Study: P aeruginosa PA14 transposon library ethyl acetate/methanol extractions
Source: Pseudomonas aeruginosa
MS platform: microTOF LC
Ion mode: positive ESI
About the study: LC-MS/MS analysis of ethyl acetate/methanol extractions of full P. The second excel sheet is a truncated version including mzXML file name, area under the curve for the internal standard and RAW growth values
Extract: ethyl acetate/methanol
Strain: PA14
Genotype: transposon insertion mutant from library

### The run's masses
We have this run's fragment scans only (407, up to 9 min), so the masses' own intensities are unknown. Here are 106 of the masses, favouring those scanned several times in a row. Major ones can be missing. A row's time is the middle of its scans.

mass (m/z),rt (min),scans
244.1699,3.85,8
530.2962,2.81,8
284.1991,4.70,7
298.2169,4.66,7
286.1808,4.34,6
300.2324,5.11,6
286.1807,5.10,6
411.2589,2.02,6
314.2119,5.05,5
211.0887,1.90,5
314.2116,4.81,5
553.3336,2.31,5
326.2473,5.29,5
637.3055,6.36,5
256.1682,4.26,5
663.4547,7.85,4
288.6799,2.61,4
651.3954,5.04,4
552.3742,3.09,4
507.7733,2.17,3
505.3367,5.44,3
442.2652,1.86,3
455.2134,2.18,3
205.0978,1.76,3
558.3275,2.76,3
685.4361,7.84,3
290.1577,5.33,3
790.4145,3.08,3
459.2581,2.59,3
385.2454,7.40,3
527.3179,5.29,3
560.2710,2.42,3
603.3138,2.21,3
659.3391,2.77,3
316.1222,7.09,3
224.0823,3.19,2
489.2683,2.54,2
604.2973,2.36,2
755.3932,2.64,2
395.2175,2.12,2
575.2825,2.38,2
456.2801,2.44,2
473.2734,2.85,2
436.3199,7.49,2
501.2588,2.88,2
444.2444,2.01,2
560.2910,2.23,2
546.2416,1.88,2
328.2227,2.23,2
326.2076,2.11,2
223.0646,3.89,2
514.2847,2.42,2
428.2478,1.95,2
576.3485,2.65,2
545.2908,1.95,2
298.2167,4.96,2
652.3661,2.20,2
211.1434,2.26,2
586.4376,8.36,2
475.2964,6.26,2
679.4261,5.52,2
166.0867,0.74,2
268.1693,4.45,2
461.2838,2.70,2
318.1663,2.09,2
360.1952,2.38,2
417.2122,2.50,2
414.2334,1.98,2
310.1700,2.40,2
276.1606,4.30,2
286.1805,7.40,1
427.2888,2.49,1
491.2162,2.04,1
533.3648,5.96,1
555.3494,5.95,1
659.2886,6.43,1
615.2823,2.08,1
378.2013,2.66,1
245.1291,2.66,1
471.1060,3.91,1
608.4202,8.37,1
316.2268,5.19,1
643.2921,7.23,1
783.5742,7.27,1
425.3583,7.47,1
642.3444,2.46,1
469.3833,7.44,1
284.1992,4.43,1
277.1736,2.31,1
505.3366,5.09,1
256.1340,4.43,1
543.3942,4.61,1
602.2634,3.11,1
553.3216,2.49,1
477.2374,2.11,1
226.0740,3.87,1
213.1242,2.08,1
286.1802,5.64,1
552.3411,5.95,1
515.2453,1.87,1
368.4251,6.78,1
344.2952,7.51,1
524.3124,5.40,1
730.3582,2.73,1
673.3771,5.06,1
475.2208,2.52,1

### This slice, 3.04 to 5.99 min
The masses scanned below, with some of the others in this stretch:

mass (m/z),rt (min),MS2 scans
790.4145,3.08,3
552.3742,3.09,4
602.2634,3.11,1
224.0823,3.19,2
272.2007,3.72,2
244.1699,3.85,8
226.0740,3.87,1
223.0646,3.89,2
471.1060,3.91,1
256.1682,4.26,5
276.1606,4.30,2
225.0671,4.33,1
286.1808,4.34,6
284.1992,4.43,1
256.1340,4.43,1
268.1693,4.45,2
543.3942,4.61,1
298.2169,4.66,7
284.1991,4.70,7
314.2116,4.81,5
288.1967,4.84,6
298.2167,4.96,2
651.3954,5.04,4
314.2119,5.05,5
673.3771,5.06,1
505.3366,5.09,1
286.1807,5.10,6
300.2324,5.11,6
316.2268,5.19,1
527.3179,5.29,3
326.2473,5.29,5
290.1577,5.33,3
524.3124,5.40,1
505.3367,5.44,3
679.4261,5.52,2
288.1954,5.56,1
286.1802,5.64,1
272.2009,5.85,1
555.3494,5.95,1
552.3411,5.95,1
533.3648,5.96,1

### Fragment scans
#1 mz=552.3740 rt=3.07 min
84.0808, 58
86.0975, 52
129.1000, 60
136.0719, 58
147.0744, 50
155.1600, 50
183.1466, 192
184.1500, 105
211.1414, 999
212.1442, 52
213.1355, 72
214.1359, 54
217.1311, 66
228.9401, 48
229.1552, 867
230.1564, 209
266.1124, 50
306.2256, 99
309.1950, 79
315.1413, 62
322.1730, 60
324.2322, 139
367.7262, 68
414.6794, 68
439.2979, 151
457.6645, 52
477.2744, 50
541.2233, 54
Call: Ion formula probably C28H50N5O6+. Confidence 0.64.
Assigned peaks:
- 84.0808 C5H10N+
- 86.0975 C5H12N+
- 136.0719 C3H10N3O3+
- 229.1552 C11H21N2O3+
- 266.1124 C12H16N3O4+
- 439.2979 C27H39N2O3+
Possible structures for C28H49N5O6 [M+H]+ (probability):
- CCC(C)C(N)C(=O)N1CCCC1C(=O)NC(C(=O)N1CCCC1C(=O)NC(C(=O)O)C(C)CC)C(C)CC (in silico): 0.20
- none of these: 0.80

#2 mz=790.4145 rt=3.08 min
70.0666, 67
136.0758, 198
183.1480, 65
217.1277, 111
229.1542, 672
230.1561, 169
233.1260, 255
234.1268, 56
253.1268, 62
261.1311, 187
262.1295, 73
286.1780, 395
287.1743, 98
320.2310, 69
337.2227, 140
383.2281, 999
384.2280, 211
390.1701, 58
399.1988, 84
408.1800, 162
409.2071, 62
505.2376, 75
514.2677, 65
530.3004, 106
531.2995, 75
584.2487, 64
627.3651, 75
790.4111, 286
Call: [M+H]+ of C41H55N7O9; a weak lead is CCC(C)C(NC(=O)C1CCCN1C(=O)CNC(=O)C1CCCN1C(=O)C(Cc1ccccc1)NC(=O)C1CCCN1C(=O)C(N)Cc1ccc(O)cc1)C(=O)O or something close to it. Confidence 0.57.
Assigned peaks:
- 70.0666 C4H8N+
- 136.0758 C8H10NO+
- 183.1480 C10H19N2O+
- 217.1277 C8H17N4O3+
- 229.1542 C11H21N2O3+
- 287.1743 C17H23N2O2+
- 790.4111 precursor

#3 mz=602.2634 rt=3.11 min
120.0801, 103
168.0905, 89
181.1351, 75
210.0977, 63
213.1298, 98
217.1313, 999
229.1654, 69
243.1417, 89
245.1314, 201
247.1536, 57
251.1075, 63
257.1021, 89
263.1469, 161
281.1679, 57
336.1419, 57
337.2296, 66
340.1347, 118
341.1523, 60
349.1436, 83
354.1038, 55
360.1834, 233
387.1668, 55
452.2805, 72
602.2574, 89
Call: Ion C29H40N5O7S+, likely [M+H]+ of C29H39N5O7S; structure open. A better scan would help confirm this. Confidence 0.78.
Assigned peaks:
- 120.0801 C8H10N+
- 181.1351 C10H17N2O+
- 213.1298 C12H21OS+
- 229.1654 C10H21N4O2+
- 602.2574 precursor
Possible structures for C29H39N5O7S [M+H]+ (probability):
- CSCCC(NC(=O)C1CCC(=O)N1)C(=O)N1CCCC1C(=O)NC(Cc1ccccc1)C(=O)N1CCCC1C(=O)O (in silico): 0.16
- none of these: 0.84

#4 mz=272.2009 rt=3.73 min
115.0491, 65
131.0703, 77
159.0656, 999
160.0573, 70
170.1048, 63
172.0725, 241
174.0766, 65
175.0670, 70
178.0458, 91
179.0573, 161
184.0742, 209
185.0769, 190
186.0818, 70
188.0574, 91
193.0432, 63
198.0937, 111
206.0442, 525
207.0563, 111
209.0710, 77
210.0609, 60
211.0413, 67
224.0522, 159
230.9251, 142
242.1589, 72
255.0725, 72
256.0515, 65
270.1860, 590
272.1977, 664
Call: Ion formula probably C18H26NO+.

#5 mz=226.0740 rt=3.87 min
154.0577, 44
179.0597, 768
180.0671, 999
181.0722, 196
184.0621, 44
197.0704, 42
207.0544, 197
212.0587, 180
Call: Reads as calcium adduct ion (CaC6H18O6+). A better scan would help confirm this. Confidence 0.79.

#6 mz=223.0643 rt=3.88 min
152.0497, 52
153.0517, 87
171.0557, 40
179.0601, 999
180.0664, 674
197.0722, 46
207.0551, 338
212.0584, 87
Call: Reads as calcium adduct ion (CaC10H15O3+). A better scan would help confirm this. Confidence 0.81.

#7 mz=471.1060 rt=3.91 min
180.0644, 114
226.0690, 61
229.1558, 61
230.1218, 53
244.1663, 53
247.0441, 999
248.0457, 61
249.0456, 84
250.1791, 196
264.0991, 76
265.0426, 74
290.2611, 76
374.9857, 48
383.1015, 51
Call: Ion formula C26H16N4NaO4+; adduct and structure open. This ion alone may not settle the call.

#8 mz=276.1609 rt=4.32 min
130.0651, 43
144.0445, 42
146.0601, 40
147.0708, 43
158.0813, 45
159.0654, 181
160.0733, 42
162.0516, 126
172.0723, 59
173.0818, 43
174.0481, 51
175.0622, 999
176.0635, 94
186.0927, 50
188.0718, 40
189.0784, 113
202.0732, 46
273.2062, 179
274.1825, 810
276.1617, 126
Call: Ion formula probably C16H22NO3+. A better scan would help confirm this.

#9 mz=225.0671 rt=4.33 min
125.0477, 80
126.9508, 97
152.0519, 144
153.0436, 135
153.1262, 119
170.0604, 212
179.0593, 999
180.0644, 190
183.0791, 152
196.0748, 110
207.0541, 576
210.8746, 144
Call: [M+H]+ of C13H8N2O2; a weak lead is phenazine-1-carboxylic acid, O=C(O)c1cccc2nc3ccccc3nc12 or something close to it. Confidence 0.65.
Assigned peaks:
- 170.0604 C11H8NO+
- 179.0593 C12H7N2+
- 207.0541 C13H7N2O+
Possible structures for C13H8N2O2 [M+H]+ (probability):
- phenazine-1-carboxylic acid, O=C(O)c1cccc2nc3ccccc3nc12: 0.42
- none of these: 0.58

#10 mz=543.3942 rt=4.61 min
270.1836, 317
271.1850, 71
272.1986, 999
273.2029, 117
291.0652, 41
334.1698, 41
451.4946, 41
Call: Ion formula probably C36H51N2O2+. Confidence 0.82.
Assigned peaks:
- 270.1836 C18H24NO+
- 272.1986 C18H26NO+

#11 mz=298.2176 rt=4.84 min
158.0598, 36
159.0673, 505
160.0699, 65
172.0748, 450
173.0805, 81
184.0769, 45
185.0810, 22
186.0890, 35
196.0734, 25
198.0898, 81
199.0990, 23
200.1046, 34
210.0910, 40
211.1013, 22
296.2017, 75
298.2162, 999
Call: [M+H]+ of C20H27NO; a weak lead is CCCCCCCCC=CCc1cc(=O)c2ccccc2[nH]1 or something close to it. Confidence 0.52. Class: Quinolines and derivatives.
Assigned peaks:
- 158.0598 C10H8NO+
- 172.0748 C11H10NO+
- 184.0769 C12H10NO+
- 186.0890 C12H12NO+
- 198.0898 C13H12NO+
- 200.1046 C13H14NO+
- 298.2162 precursor

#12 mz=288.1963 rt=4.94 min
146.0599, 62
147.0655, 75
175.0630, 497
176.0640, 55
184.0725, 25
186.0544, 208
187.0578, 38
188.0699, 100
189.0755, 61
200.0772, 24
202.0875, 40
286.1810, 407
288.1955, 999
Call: Ion formula C18H26NO2+; adduct and structure open.

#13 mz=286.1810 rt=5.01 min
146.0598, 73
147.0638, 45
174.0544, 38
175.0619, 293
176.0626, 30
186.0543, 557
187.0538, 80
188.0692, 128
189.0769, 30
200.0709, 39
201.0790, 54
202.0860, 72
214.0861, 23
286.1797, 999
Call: Reads as calcium adduct ion (CaC15H29NNa+). Confidence 0.79.

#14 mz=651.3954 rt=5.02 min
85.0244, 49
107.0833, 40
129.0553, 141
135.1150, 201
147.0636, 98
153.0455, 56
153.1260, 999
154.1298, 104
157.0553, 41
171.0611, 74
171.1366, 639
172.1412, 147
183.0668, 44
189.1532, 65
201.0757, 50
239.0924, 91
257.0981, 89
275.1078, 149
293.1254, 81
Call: [M+H]+ of C32H58O13; a weak lead is Rha-Rha-C10-C10, CCCCCCCC(CC(=O)O)OC(=O)CC(CCCCCCC)OC1OC(C)C(O)C(O)C1OC1OC(C)C(O)C(O)C1O or something close to it. Confidence 0.60. Class: Fatty Acyls.
Assigned peaks:
- 107.0833 C8H11+
- 129.0553 C6H9O3+
- 135.1150 C10H15+
- 147.0636 C6H11O4+
- 153.1260 C10H17O+
- 171.1366 C10H19O2+
- 183.0668 C9H11O4+
- 201.0757 C9H13O5+
- 239.0924 C12H15O5+
- 257.0981 C19H13O+
- 275.1078 C19H15O2+
- 293.1254 C12H21O8+

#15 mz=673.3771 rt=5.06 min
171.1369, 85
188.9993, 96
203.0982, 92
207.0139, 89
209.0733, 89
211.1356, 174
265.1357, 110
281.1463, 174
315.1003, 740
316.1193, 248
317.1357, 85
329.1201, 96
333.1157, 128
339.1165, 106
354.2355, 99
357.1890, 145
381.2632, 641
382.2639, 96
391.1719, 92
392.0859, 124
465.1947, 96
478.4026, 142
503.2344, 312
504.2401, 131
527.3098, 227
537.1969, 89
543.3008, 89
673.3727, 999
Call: Appears at about the same time as scan 14, and the two masses fit one molecule, C32H58O13, as [M+H]+ there and [M+Na]+ here. The ion is then C32H58NaO13+.
Assigned peaks:
- 171.1369 C10H19O2+
- 188.9993 C4H6NaO7+
- 207.0139 C6H7O8+
- 527.3098 C24H47O12+
- 543.3008 C24H47O13+
- 673.3727 precursor
Possible structures for C32H58O13 [M+Na]+ (probability):
- Rha-Rha-C10-C10, CCCCCCCC(CC(=O)O)OC(=O)CC(CCCCCCC)OC1OC(C)C(O)C(O)C1OC1OC(C)C(O)C(O)C1O: 0.25
- CCCCCC(C)C(CC(=O)O)OC(=O)CC(OC1OC(C)C(O)C(O)C1OC1OC(C)C(O)C(O)C1O)C(C)CCCCC: 0.06
- CCCCCCCC(CC(=O)O)OC(=O)CC(CCCCCCC)OC1OC(C)C(O)C(OC2OC(C)C(O)C(O)C2O)C1O: 0.06
- none of these: 0.63

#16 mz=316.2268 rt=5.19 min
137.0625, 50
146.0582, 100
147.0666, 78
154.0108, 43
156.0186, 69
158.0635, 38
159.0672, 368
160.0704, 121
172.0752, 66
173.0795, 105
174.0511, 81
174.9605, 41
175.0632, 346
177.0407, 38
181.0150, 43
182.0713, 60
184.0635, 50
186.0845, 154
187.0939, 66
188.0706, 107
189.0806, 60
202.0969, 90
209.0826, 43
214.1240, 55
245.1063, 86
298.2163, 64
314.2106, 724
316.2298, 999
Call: Ion C20H30NO2+, likely [M+H]+ of C20H29NO2; structure open.

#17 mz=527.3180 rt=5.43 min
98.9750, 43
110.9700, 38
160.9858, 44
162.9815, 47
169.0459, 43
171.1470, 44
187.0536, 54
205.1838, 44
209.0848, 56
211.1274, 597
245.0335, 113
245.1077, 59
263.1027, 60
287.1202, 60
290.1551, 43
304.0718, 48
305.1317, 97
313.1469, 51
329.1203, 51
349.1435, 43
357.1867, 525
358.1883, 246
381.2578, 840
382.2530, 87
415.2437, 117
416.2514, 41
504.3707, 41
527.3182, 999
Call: [M+Na]+ of C26H48O9; a weak lead is Rha-C10-C10, CCCCCCCC(CC(=O)O)OC(=O)CC(CCCCCCC)OC1OC(C)C(O)C(O)C1O or something close to it. Confidence 0.67.
Assigned peaks:
- 110.9700 C2NaO4+
- 169.0459 C6H10NaO4+
- 211.1274 C10H20NaO3+
- 313.1469 C12H25O9+
- 329.1203 C13H22NaO8+
- 349.1435 C13H26NaO9+
- 381.2578 C20H38NaO5+

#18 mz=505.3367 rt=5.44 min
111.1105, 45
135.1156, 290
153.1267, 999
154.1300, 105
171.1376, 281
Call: Likely Rha-C10-C10, CCCCCCCC(CC(=O)O)OC(=O)CC(CCCCCCC)OC1OC(C)C(O)C(O)C1O or a close isomer (C26H48O9, [M+H]+). Confidence 0.78. Class: Fatty Acyls.
Assigned peaks:
- 135.1156 C10H15+
- 153.1267 C10H17O+
- 171.1376 C10H19O2+

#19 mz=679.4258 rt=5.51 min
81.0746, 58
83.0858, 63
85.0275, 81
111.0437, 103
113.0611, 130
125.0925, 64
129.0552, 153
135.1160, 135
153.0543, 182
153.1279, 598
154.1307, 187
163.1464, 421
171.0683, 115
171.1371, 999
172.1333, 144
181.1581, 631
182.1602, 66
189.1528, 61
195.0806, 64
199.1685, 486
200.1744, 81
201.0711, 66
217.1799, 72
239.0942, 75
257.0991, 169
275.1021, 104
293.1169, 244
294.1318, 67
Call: [M+H]+ of C34H62O13; a weak lead is CCCCCCCCCC(CC(=O)OC(CCCCCCC)CC(=O)O)OC1OC(C)C(O)C(O)C1OC1OC(C)C(O)C(O)C1O or something close to it. Confidence 0.52. Class: Fatty Acyls.
Assigned peaks:
- 83.0858 C6H11+
- 85.0275 C4H5O2+
- 111.0437 C6H7O2+
- 113.0611 C6H9O2+
- 129.0552 C6H9O3+
- 135.1160 C10H15+
- 153.0543 C8H9O3+
- 153.1279 C10H17O+
- 163.1464 C12H19+
- 171.1371 C10H19O2+
- 181.1581 C12H21O+
- 195.0806 C14H11O+
- 199.1685 C12H23O2+
- 201.0711 C16H9+
- 217.1799 C12H25O3+
- 257.0991 C12H17O6+
- 293.1169 C19H17O3+
Possible structures for C34H62O13 [M+H]+ (probability):
- CCCCCCCCCC(CC(=O)OC(CCCCCCC)CC(=O)O)OC1OC(C)C(O)C(O)C1OC1OC(C)C(O)C(O)C1O: 0.17
- CCCCCCCCCC(CC(=O)O)OC(=O)CC(CCCCCCC)OC1OC(C)C(O)C(O)C1OC1OC(C)C(O)C(O)C1O: 0.14
- none of these: 0.69

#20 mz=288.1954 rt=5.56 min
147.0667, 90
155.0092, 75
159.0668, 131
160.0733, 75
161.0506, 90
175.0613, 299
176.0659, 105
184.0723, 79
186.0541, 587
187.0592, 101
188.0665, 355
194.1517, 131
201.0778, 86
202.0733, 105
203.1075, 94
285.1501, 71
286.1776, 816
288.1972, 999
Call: Ion formula C18H26NO2+; adduct and structure open.

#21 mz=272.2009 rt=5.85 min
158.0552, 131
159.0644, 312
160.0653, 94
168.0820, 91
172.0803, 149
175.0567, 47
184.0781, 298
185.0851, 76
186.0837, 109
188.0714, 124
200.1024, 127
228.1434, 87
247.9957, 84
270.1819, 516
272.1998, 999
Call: Ion formula probably C18H26NO+. A better scan would help confirm this. Much of the strong signal is not assigned to this ion.

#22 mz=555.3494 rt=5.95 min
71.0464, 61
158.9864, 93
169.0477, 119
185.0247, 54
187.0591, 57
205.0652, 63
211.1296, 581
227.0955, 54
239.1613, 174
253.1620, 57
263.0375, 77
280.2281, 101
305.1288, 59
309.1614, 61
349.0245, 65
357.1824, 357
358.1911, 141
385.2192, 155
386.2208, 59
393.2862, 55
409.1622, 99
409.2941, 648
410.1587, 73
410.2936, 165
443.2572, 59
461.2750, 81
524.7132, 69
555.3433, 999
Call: [M+Na]+ of C28H52O9; a weak lead is CCCCCCCCCC(CC(=O)O)OC(=O)CC(CCCCCCC)OC1OC(C)C(O)C(O)C1O or something close to it. Confidence 0.51.
Assigned peaks:
- 205.0652 C15H9O+
- 211.1296 C10H20NaO3+
- 253.1620 C11H25O6+
- 393.2862 C20H41O7+
- 443.2572 C21H40NaO8+
- 555.3433 precursor
Possible structures for C28H52O9 [M+Na]+ (probability):
- CCCCCCCCCC(CC(=O)O)OC(=O)CC(CCCCCCC)OC1OC(C)C(O)C(O)C1O: 0.40
- CCCCCCCCCC(CC(=O)OC(CCCCCCC)CC(=O)O)OC1OC(C)C(O)C(O)C1O: 0.15
- none of these: 0.45

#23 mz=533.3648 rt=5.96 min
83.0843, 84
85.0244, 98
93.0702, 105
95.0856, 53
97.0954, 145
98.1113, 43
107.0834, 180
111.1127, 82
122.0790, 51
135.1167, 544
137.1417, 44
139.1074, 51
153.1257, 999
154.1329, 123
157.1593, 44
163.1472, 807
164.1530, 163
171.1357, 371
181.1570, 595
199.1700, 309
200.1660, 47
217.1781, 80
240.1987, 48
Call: Comes out with scan 22, and together they fit one molecule, C28H52O9, as [M+Na]+ there and [M+H]+ here. From this scan alone: [M+H]+ of C28H52O9; a weak lead is CCCCCCCCCC(CC(=O)OC(CCCCCCC)CC(=O)O)OC1OC(C)C(O)C(O)C1O or something close to it. Confidence 0.52. Class: Fatty Acyls.
Assigned peaks:
- 83.0843 C6H11+
- 93.0702 C7H9+
- 95.0856 C7H11+
- 107.0834 C8H11+
- 135.1167 C10H15+
- 153.1257 C10H17O+
- 157.1593 C10H21O+
- 163.1472 C12H19+
- 171.1357 C10H19O2+
- 181.1570 C12H21O+
- 199.1700 C12H23O2+
- 217.1781 C12H25O3+
Possible structures for C28H52O9 [M+H]+ (probability):
- CCCCCCCCCC(CC(=O)OC(CCCCCCC)CC(=O)O)OC1OC(C)C(O)C(O)C1O: 0.26
- CCCCCCCCCC(CC(=O)O)OC(=O)CC(CCCCCCC)OC1OC(C)C(O)C(O)C1O: 0.18
- none of these: 0.56

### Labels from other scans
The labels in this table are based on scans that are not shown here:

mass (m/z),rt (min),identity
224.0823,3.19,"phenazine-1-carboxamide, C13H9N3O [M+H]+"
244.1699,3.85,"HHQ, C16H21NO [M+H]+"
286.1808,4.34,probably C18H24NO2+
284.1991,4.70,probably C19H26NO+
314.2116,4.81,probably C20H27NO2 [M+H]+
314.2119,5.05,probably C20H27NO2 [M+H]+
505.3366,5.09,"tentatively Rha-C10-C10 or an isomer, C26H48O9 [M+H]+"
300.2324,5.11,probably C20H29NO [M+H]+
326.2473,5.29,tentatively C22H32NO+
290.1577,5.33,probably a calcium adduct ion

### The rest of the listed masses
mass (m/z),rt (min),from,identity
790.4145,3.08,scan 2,"tentatively CCC(C)C(NC(=O)C1CCCN1C(=O)CNC(=O)C1CCCN1C(=O)C(Cc1ccccc1)NC(=O)C1CCCN1C(=O)C(N)Cc1ccc(O)cc1)C(=O)O or an isomer, C41H55N7O9 [M+H]+"
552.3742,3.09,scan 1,tentatively C28H50N5O6+
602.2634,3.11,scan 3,probably C29H39N5O7S [M+H]+
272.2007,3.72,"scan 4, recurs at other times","tentatively C18H26NO+ (perhaps background, or a peak's tail)"
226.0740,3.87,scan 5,probably a calcium adduct ion
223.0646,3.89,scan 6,probably a calcium adduct ion
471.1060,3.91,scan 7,probably C26H16N4NaO4+
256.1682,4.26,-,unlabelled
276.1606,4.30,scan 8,tentatively C16H22NO3+
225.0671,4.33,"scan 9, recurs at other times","tentatively phenazine-1-carboxylic acid or an isomer, C13H8N2O2 [M+H]+ (perhaps background, or a peak's tail)"
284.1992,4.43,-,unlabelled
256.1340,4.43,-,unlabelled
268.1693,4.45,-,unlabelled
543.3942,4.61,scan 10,tentatively C36H51N2O2+
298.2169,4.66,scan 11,"tentatively CCCCCCCCC=CCc1cc(=O)c2ccccc2[nH]1 or an isomer, C20H27NO [M+H]+"
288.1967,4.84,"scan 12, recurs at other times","probably C18H26NO2+ (perhaps background, or a peak's tail)"
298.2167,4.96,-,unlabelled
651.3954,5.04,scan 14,"tentatively Rha-Rha-C10-C10 or an isomer, C32H58O13 [M+H]+"
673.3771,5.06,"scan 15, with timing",probably [M+Na]+ of the molecule that gives 651.3954 (tentatively Rha-Rha-C10-C10 or an isomer)
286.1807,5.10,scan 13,probably a calcium adduct ion
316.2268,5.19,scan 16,probably C20H29NO2 [M+H]+
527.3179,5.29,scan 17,"tentatively Rha-C10-C10 or an isomer, C26H48O9 [M+Na]+"
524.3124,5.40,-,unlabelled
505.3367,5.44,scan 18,"likely Rha-C10-C10 or an isomer, C26H48O9 [M+H]+"
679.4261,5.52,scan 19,"tentatively CCCCCCCCCC(CC(=O)OC(CCCCCCC)CC(=O)O)OC1OC(C)C(O)C(O)C1OC1OC(C)C(O)C(O)C1O or an isomer, C34H62O13 [M+H]+"
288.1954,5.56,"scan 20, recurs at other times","probably C18H26NO2+ (perhaps background, or a peak's tail)"
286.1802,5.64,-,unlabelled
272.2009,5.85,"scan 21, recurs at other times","tentatively C18H26NO+ (the spectrum may be mixed) (perhaps background, or a peak's tail)"
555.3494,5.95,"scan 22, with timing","tentatively CCCCCCCCCC(CC(=O)O)OC(=O)CC(CCCCCCC)OC1OC(C)C(O)C(O)C1O or an isomer, C28H52O9 [M+Na]+, though it may just be [M+Na]+ of the molecule that gives 533.3648 (C28H52O9)"
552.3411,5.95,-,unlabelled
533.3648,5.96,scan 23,"tentatively CCCCCCCCCC(CC(=O)OC(CCCCCCC)CC(=O)O)OC1OC(C)C(O)C(O)C1O or an isomer, C28H52O9 [M+H]+"

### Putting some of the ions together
- At 5.04 min, 2 masses probably come from one molecule, tentatively Rha-Rha-C10-C10 or an isomer (C32H58O13): 651.3954 [M+H]+ and 673.3771 [M+Na]+.